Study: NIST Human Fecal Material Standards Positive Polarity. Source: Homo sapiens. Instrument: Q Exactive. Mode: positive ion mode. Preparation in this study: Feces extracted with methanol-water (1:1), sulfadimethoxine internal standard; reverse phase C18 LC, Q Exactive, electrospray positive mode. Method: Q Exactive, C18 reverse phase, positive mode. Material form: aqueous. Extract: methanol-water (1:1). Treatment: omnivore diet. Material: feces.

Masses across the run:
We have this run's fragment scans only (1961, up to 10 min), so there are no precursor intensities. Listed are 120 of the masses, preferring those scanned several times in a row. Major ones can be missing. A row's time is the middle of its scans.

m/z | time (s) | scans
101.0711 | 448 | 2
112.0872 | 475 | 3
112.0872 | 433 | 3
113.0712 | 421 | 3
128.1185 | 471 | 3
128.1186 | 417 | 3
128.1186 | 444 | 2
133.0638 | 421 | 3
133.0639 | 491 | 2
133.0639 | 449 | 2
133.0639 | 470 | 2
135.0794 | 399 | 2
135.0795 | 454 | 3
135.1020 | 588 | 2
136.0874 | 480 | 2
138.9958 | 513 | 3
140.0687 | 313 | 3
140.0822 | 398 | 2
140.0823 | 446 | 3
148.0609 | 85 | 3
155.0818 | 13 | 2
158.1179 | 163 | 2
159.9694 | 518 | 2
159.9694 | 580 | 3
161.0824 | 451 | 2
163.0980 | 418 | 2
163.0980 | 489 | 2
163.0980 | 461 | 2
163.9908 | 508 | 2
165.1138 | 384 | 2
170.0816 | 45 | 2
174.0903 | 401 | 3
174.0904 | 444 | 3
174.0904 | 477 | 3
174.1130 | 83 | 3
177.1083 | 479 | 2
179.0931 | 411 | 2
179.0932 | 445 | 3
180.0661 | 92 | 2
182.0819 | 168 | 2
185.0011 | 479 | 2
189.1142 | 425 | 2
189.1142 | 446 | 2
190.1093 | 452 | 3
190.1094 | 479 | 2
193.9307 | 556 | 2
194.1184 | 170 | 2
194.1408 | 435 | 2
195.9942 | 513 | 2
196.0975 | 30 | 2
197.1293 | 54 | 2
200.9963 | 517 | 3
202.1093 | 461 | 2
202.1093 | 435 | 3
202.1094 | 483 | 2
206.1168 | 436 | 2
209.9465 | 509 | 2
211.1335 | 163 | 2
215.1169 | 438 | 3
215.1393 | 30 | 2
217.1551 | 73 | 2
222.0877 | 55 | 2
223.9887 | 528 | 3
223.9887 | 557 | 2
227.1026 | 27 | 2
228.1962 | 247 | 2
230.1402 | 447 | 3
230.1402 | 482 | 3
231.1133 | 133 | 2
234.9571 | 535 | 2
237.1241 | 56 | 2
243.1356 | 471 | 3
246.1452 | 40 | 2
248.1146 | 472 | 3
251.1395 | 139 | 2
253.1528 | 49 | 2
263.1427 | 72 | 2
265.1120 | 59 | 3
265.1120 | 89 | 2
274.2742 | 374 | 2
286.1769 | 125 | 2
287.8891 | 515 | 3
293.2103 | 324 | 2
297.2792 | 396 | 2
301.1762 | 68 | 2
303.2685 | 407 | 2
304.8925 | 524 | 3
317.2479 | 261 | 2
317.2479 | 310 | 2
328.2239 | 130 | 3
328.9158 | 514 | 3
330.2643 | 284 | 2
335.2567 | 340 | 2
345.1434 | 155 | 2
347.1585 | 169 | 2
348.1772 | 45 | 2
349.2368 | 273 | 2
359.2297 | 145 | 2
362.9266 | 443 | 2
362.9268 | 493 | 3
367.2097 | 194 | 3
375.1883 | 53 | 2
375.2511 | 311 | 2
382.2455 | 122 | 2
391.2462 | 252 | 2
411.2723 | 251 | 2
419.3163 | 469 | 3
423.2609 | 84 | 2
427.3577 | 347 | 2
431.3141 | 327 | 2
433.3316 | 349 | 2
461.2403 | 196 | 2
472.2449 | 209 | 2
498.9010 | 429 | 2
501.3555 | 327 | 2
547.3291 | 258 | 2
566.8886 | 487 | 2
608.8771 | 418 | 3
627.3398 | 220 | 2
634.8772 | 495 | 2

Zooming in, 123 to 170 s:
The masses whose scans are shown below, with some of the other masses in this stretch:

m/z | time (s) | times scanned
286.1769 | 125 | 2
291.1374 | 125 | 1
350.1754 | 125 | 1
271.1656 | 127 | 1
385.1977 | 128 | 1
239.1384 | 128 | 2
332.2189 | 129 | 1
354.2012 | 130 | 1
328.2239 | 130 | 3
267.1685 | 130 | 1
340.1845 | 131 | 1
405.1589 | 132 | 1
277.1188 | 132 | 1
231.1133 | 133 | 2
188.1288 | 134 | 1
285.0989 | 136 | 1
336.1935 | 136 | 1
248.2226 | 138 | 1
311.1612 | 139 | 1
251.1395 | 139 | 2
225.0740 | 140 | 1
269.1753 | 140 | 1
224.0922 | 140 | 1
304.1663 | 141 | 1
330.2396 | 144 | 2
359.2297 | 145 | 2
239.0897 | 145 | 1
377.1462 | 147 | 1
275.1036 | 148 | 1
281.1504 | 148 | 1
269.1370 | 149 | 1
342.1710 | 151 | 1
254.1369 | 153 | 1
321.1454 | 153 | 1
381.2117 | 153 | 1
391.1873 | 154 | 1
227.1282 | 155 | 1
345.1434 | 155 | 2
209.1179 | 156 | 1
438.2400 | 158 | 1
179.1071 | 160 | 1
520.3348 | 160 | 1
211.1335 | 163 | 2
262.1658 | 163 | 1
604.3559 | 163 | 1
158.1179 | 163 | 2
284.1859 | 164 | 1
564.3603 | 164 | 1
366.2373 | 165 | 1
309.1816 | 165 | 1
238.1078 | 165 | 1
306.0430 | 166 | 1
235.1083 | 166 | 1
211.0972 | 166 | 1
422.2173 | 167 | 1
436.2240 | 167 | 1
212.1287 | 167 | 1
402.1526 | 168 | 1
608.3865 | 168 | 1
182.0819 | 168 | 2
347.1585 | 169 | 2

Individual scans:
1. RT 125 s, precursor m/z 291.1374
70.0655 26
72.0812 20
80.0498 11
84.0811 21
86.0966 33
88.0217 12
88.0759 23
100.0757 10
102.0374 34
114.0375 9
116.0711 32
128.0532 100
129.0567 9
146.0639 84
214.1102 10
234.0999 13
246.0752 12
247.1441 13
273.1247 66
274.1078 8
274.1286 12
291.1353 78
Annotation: Fragments with one fitting formula: 116.0711 C5H10NO2+, 88.0759 C4H10NO+, 86.0966 C5H12N+, 84.0811 C5H10N+, 70.0655 C4H8N+. No confident formula. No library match.

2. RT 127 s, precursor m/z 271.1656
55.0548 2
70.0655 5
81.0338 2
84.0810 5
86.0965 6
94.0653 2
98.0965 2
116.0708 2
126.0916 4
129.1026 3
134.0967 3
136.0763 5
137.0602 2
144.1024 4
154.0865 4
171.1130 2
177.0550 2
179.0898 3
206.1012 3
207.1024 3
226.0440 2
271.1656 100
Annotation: Tentative composition C13H23N2O4+. This scan alone may not settle the call.

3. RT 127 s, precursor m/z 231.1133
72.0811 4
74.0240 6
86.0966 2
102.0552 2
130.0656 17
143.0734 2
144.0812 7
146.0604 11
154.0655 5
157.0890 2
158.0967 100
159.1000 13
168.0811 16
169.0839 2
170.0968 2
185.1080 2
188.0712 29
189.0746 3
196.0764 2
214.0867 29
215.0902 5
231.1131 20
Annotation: Assigned ions: 214.0867 C13H12NO2+, 188.0712 C11H10NO2+, 168.0811 C12H10N+, 158.0967 C11H12N+, 146.0604 C9H8NO+, 130.0656 C9H8N+. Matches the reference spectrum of Tetrahydroharman-3-carboxylic acid. Formula C13H14N2O2, ion [M+H]+, structure CC1NC(C(=O)O)Cc2c1[nH]c1ccccc21.

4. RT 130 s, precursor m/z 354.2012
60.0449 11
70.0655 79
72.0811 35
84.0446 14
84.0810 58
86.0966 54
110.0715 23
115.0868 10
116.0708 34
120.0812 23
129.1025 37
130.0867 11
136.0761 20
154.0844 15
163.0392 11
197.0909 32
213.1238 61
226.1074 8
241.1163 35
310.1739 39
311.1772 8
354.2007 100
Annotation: Tentatively Val-Thr-Ile, CCC(C)C(NC(=O)C(NC(=O)C(N)C(C)C)C(C)O)C(=O)O or a related isomer (C15H29N3O5, [M+Na]+). Another ion of the same compound would help confirm this.

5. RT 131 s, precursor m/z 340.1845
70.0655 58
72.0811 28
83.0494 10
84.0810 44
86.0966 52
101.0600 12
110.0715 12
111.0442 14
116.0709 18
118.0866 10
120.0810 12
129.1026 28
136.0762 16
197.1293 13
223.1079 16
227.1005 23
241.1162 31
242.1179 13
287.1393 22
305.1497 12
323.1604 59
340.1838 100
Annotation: C14H27N3NaO5+; most likely C14H27N3O5 as [M+Na]+. No structure assigned. This scan alone may not settle the call.

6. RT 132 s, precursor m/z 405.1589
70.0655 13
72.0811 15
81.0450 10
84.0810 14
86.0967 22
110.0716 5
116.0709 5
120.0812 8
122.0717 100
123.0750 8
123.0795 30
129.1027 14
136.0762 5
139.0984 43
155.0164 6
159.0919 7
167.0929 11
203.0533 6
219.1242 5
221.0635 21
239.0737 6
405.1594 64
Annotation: Fragments with one fitting formula: 139.0984 C6H11N4+, 129.1027 C6H13N2O+, 122.0717 C6H8N3+, 86.0967 C5H12N+, 72.0811 C4H10N+. No confident formula. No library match.

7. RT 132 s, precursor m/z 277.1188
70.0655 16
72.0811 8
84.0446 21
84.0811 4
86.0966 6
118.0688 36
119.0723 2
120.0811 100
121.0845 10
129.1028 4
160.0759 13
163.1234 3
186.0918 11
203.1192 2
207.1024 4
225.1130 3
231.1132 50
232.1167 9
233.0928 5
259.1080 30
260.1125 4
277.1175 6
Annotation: Neutral losses: H2O to 259.1080, CH2O2 to 231.1132. Assigned product ions: 231.1132 C13H15N2O2+, 120.0811 C8H10N+. Tentatively 3-(5-benzyl-3,6-dioxopiperazin-2-yl)propanoic acid, O=C(O)CCC1NC(=O)C(Cc2ccccc2)NC1=O or a related isomer (C14H16N2O4, [M+H]+).

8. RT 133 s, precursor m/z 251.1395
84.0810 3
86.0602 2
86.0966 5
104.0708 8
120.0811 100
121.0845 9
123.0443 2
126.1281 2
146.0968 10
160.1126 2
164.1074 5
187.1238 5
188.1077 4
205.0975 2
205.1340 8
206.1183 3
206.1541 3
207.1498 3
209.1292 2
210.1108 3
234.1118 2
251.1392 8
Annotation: Assigned product ions: 205.1340 C12H17N2O+, 146.0968 C10H12N+, 120.0811 C8H10N+, 104.0708 C4H10NO2+. C13H19N2O3+; most likely C13H18N2O3 as [M+H]+. No structure assigned.

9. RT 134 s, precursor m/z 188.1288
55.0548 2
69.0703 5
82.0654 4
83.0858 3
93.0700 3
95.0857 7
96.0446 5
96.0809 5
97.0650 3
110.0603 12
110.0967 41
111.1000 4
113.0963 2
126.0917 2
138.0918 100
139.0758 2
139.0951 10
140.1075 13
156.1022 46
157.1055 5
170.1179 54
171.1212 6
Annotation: Assigned ions: 170.1179 C9H16NO2+, 156.1022 C8H14NO2+, 138.0918 C8H12NO+, 110.0967 C7H12N+. C9H18NO3+; most likely C9H17NO3 as [M+H]+. No structure assigned.

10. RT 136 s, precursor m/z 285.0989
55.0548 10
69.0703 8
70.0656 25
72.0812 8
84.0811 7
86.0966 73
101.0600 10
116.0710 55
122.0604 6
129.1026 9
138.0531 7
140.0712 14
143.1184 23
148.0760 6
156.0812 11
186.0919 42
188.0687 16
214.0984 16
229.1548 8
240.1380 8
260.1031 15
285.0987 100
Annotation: Fragments with one fitting formula: 143.1184 C7H15N2O+, 140.0712 C7H10NO2+, 116.0710 C5H10NO2+, 86.0966 C5H12N+, 70.0656 C4H8N+. Ranked ion formulas (unconfirmed): C14H13N4O3+, score 0.20. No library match.

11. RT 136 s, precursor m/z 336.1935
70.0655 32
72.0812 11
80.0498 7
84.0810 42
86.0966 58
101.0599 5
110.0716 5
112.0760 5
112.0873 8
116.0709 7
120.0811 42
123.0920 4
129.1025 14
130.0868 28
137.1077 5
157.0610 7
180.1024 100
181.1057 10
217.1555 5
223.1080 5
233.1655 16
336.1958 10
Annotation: Fragments: 180.1024 C10H14NO2+, 120.0811 C8H10N+, 86.0966 C5H12N+, 84.0810 C5H10N+. Tentative composition C17H26N3O4+.

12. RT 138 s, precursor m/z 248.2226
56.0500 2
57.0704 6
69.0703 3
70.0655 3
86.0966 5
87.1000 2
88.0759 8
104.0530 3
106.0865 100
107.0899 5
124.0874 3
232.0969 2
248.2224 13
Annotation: Assigned product ions: 106.0865 C4H12NO2+, 88.0759 C4H10NO+, 86.0966 C5H12N+, 57.0704 C4H9+. C13H30NO3+; most likely C13H29NO3 as [M+H]+. No structure assigned.

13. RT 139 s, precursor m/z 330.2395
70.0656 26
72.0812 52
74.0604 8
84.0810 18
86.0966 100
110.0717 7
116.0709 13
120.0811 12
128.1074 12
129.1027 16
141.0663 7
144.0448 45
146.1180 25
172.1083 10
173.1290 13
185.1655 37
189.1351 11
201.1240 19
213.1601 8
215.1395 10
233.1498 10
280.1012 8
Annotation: C16H32N3O4+; most likely C16H31N3O4 as [M+H]+. No structure assigned.

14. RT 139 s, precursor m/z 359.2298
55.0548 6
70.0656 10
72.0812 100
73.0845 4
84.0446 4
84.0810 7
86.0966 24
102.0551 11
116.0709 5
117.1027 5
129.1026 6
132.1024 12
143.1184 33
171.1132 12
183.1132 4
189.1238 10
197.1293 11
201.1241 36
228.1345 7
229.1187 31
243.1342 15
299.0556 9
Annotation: Assigned product ions: 229.1187 C10H17N2O4+, 201.1241 C9H17N2O3+, 143.1184 C7H15N2O+, 72.0812 C4H10N+. C16H31N4O5+; most likely C16H30N4O5 as [M+H]+. No structure assigned.

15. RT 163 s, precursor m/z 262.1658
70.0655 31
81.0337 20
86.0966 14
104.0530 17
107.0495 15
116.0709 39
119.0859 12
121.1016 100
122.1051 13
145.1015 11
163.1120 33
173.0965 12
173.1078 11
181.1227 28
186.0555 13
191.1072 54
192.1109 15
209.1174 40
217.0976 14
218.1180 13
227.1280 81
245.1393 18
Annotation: Fragment formulas: 227.1280 C12H19O4+, 191.1072 C12H15O2+, 121.1016 C9H13+. Ion formula C12H24NO5+; adduct and structure open.

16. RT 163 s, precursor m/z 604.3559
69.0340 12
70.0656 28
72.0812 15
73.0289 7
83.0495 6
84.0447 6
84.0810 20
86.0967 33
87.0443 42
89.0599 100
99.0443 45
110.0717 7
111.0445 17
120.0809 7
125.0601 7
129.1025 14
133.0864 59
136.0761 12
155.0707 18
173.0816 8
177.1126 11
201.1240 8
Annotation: Ion formula C26H54NO14+; adduct and structure open.

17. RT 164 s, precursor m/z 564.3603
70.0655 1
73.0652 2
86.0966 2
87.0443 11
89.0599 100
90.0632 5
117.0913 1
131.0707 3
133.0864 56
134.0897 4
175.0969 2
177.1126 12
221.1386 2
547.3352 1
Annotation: Fragments: 177.1126 C8H17O4+, 133.0864 C6H13O3+, 89.0599 C4H9O2+, 87.0443 C4H7O2+. Neutral formula C24H50O13 ([M+NH4]+); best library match dodecaethylene glycol, SMILES C(COCCOCCOCCOCCOCCOCCOCCO)OCCOCCOCCOCCO.

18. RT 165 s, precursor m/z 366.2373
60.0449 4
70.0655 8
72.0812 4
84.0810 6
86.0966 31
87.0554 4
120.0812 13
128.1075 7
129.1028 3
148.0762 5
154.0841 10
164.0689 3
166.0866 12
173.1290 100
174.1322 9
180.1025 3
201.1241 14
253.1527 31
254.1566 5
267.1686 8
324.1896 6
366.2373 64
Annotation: Assigned product ions: 253.1527 C11H22N2NaO3+, 201.1241 C9H17N2O3+, 173.1290 C8H17N2O2+, 86.0966 C5H12N+. C17H33N3NaO4+; most likely C17H33N3O4 as [M+Na]+. No structure assigned.

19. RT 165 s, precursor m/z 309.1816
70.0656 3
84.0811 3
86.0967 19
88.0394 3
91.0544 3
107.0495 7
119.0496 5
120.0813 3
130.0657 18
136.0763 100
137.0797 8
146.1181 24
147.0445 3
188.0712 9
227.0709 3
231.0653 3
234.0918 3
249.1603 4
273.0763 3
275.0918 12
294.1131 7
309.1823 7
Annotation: Assigned product ions: 146.1181 C7H16NO2+, 136.0763 C8H10NO+, 130.0657 C9H8N+, 119.0496 C8H7O+, 107.0495 C7H7O+, 86.0967 C5H12N+. C16H25N2O4+; most likely C16H24N2O4 as [M+H]+. No structure assigned. Class: Carboxylic acids and derivatives.
Candidates for C16H24N2O4 [M+H]+, with the chance of each: 0.07 COC(=O)C(CC(C)C)NC(=O)C(N)Cc1ccc(O)cc1 (in silico) | 0.04 CCC(C)C(NC(=O)C(N)Cc1ccc(O)cc1)C(=O)OC (in silico) | 0.89 something else

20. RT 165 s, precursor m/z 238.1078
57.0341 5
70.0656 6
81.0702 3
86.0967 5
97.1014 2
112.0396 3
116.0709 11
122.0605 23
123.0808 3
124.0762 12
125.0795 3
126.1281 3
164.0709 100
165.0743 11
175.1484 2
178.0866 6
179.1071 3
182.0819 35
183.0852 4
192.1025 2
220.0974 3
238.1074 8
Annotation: Fragment formulas: 182.0819 C9H12NO3+, 164.0709 C9H10NO2+, 124.0762 C7H10NO+, 122.0605 C7H8NO+. C12H16NO4+; most likely C12H15NO4 as [M+H]+. No structure assigned.
Candidates for C12H15NO4 [M+H]+, with the chance of each: 0.11 CCC(=O)Nc1cc(CCC(=O)O)ccc1O (in silico) | 0.89 something else

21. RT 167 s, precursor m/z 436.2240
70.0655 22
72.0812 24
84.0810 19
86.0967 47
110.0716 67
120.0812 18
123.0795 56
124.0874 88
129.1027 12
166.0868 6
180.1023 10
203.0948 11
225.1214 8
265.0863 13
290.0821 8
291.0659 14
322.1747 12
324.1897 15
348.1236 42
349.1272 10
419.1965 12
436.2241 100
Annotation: Assigned ions: 348.1236 C21H18NO4+, 124.0874 C6H10N3+, 110.0716 C5H8N3+, 86.0967 C5H12N+, 72.0812 C4H10N+, 70.0655 C4H8N+. Tentative composition C25H30N3O4+.
Candidates for C25H29N3O4 [M+H]+, with the chance of each: 0.24 Cadabicine, O=C1C=Cc2ccc(O)c(c2)Oc2ccc(cc2)C=CC(=O)NCCCNCCCCN1 | 0.05 O=C1C=Cc2ccc(cc2)Oc2cc(ccc2O)C=CC(=O)NCCCNCCCCN1 (in silico) | 0.71 something else

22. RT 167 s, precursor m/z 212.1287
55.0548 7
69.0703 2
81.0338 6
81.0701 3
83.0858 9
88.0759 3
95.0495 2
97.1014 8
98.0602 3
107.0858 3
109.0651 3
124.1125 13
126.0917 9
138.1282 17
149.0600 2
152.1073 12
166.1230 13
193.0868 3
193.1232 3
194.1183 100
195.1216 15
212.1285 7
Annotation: Assigned product ions: 194.1183 C11H16NO2+, 138.1282 C9H16N+, 124.1125 C8H14N+. Ion formula C11H18NO3+; adduct and structure open.

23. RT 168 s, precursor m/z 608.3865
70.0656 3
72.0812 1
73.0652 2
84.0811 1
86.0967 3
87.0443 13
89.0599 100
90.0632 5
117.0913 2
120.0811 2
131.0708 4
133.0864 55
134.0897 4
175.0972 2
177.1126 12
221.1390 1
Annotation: Assigned product ions: 177.1126 C8H17O4+, 133.0864 C6H13O3+, 89.0599 C4H9O2+, 87.0443 C4H7O2+. [M+NH4]+ of C26H54O14. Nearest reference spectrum HO-PEG13-OH, C(COCCOCCO)OCCOCCOCCOCCOCCOCCOCCOCCOCCOCCO; the fit is partial, so an isomer is as likely.

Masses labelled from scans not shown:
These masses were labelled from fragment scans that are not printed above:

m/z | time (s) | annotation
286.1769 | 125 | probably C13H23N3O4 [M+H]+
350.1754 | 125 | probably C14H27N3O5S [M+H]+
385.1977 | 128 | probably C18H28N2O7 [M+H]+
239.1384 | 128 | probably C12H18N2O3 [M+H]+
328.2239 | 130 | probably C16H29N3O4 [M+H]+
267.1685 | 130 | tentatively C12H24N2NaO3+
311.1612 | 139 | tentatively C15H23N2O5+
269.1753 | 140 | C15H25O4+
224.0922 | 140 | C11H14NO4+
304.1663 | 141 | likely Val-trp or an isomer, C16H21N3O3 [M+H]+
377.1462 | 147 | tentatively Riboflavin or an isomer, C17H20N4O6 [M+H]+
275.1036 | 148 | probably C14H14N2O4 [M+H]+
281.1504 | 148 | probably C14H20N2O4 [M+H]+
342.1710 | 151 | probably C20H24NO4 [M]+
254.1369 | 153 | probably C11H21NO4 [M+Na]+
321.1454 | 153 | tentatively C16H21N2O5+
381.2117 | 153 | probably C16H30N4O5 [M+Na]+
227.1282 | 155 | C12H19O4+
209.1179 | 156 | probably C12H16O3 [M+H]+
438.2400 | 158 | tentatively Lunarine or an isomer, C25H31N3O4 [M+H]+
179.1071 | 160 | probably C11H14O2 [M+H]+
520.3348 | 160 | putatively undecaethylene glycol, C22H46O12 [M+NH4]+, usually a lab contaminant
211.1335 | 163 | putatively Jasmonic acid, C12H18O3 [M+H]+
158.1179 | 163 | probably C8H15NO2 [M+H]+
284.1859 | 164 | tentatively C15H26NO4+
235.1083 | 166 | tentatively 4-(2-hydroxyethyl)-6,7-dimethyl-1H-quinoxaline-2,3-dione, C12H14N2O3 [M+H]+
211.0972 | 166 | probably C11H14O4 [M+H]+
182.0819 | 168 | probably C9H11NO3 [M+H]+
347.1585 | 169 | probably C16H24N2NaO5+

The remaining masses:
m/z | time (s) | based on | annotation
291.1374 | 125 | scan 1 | unknown
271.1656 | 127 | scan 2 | tentatively C13H23N2O4+
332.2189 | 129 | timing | probably [M+H]+ of the molecule that gives 354.2012 (tentatively Val-Thr-Ile or an isomer)
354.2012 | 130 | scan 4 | tentatively Val-Thr-Ile or an isomer, C15H29N3O5 [M+Na]+
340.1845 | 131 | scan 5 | probably C14H27N3O5 [M+Na]+
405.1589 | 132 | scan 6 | unknown
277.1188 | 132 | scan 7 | tentatively 3-(5-benzyl-3,6-dioxopiperazin-2-yl)propanoic acid or an isomer, C14H16N2O4 [M+H]+
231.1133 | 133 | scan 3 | putatively Tetrahydroharman-3-carboxylic acid, C13H14N2O2 [M+H]+
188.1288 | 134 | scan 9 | probably C9H17NO3 [M+H]+
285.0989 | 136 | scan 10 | unknown
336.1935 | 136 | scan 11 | tentatively C17H26N3O4+
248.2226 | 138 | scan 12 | probably C13H29NO3 [M+H]+
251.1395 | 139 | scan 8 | probably C13H18N2O3 [M+H]+
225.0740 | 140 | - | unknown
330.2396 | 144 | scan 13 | probably C16H31N3O4 [M+H]+
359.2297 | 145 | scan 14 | probably C16H30N4O5 [M+H]+
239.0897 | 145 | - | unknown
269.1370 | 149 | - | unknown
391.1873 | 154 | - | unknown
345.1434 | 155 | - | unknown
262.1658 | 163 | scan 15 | C12H24NO5+
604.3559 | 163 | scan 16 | C26H54NO14+
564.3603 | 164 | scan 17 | putatively dodecaethylene glycol, C24H50O13 [M+NH4]+, usually a lab contaminant
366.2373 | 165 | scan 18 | probably C17H33N3O4 [M+Na]+
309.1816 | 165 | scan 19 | probably C16H24N2O4 [M+H]+
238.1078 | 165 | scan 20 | probably C12H15NO4 [M+H]+
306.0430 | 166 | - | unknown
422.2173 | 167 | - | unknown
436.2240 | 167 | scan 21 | tentatively C25H30N3O4+
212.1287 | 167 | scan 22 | C11H18NO3+
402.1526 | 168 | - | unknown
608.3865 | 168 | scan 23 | tentatively HO-PEG13-OH or an isomer, C26H54O14 [M+NH4]+, usually a lab contaminant

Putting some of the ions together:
- At 130 s, 2 masses probably come from one molecule, tentatively Val-Thr-Ile or an isomer (C15H29N3O5): 354.2012 [M+Na]+ and 332.2189 [M+H]+.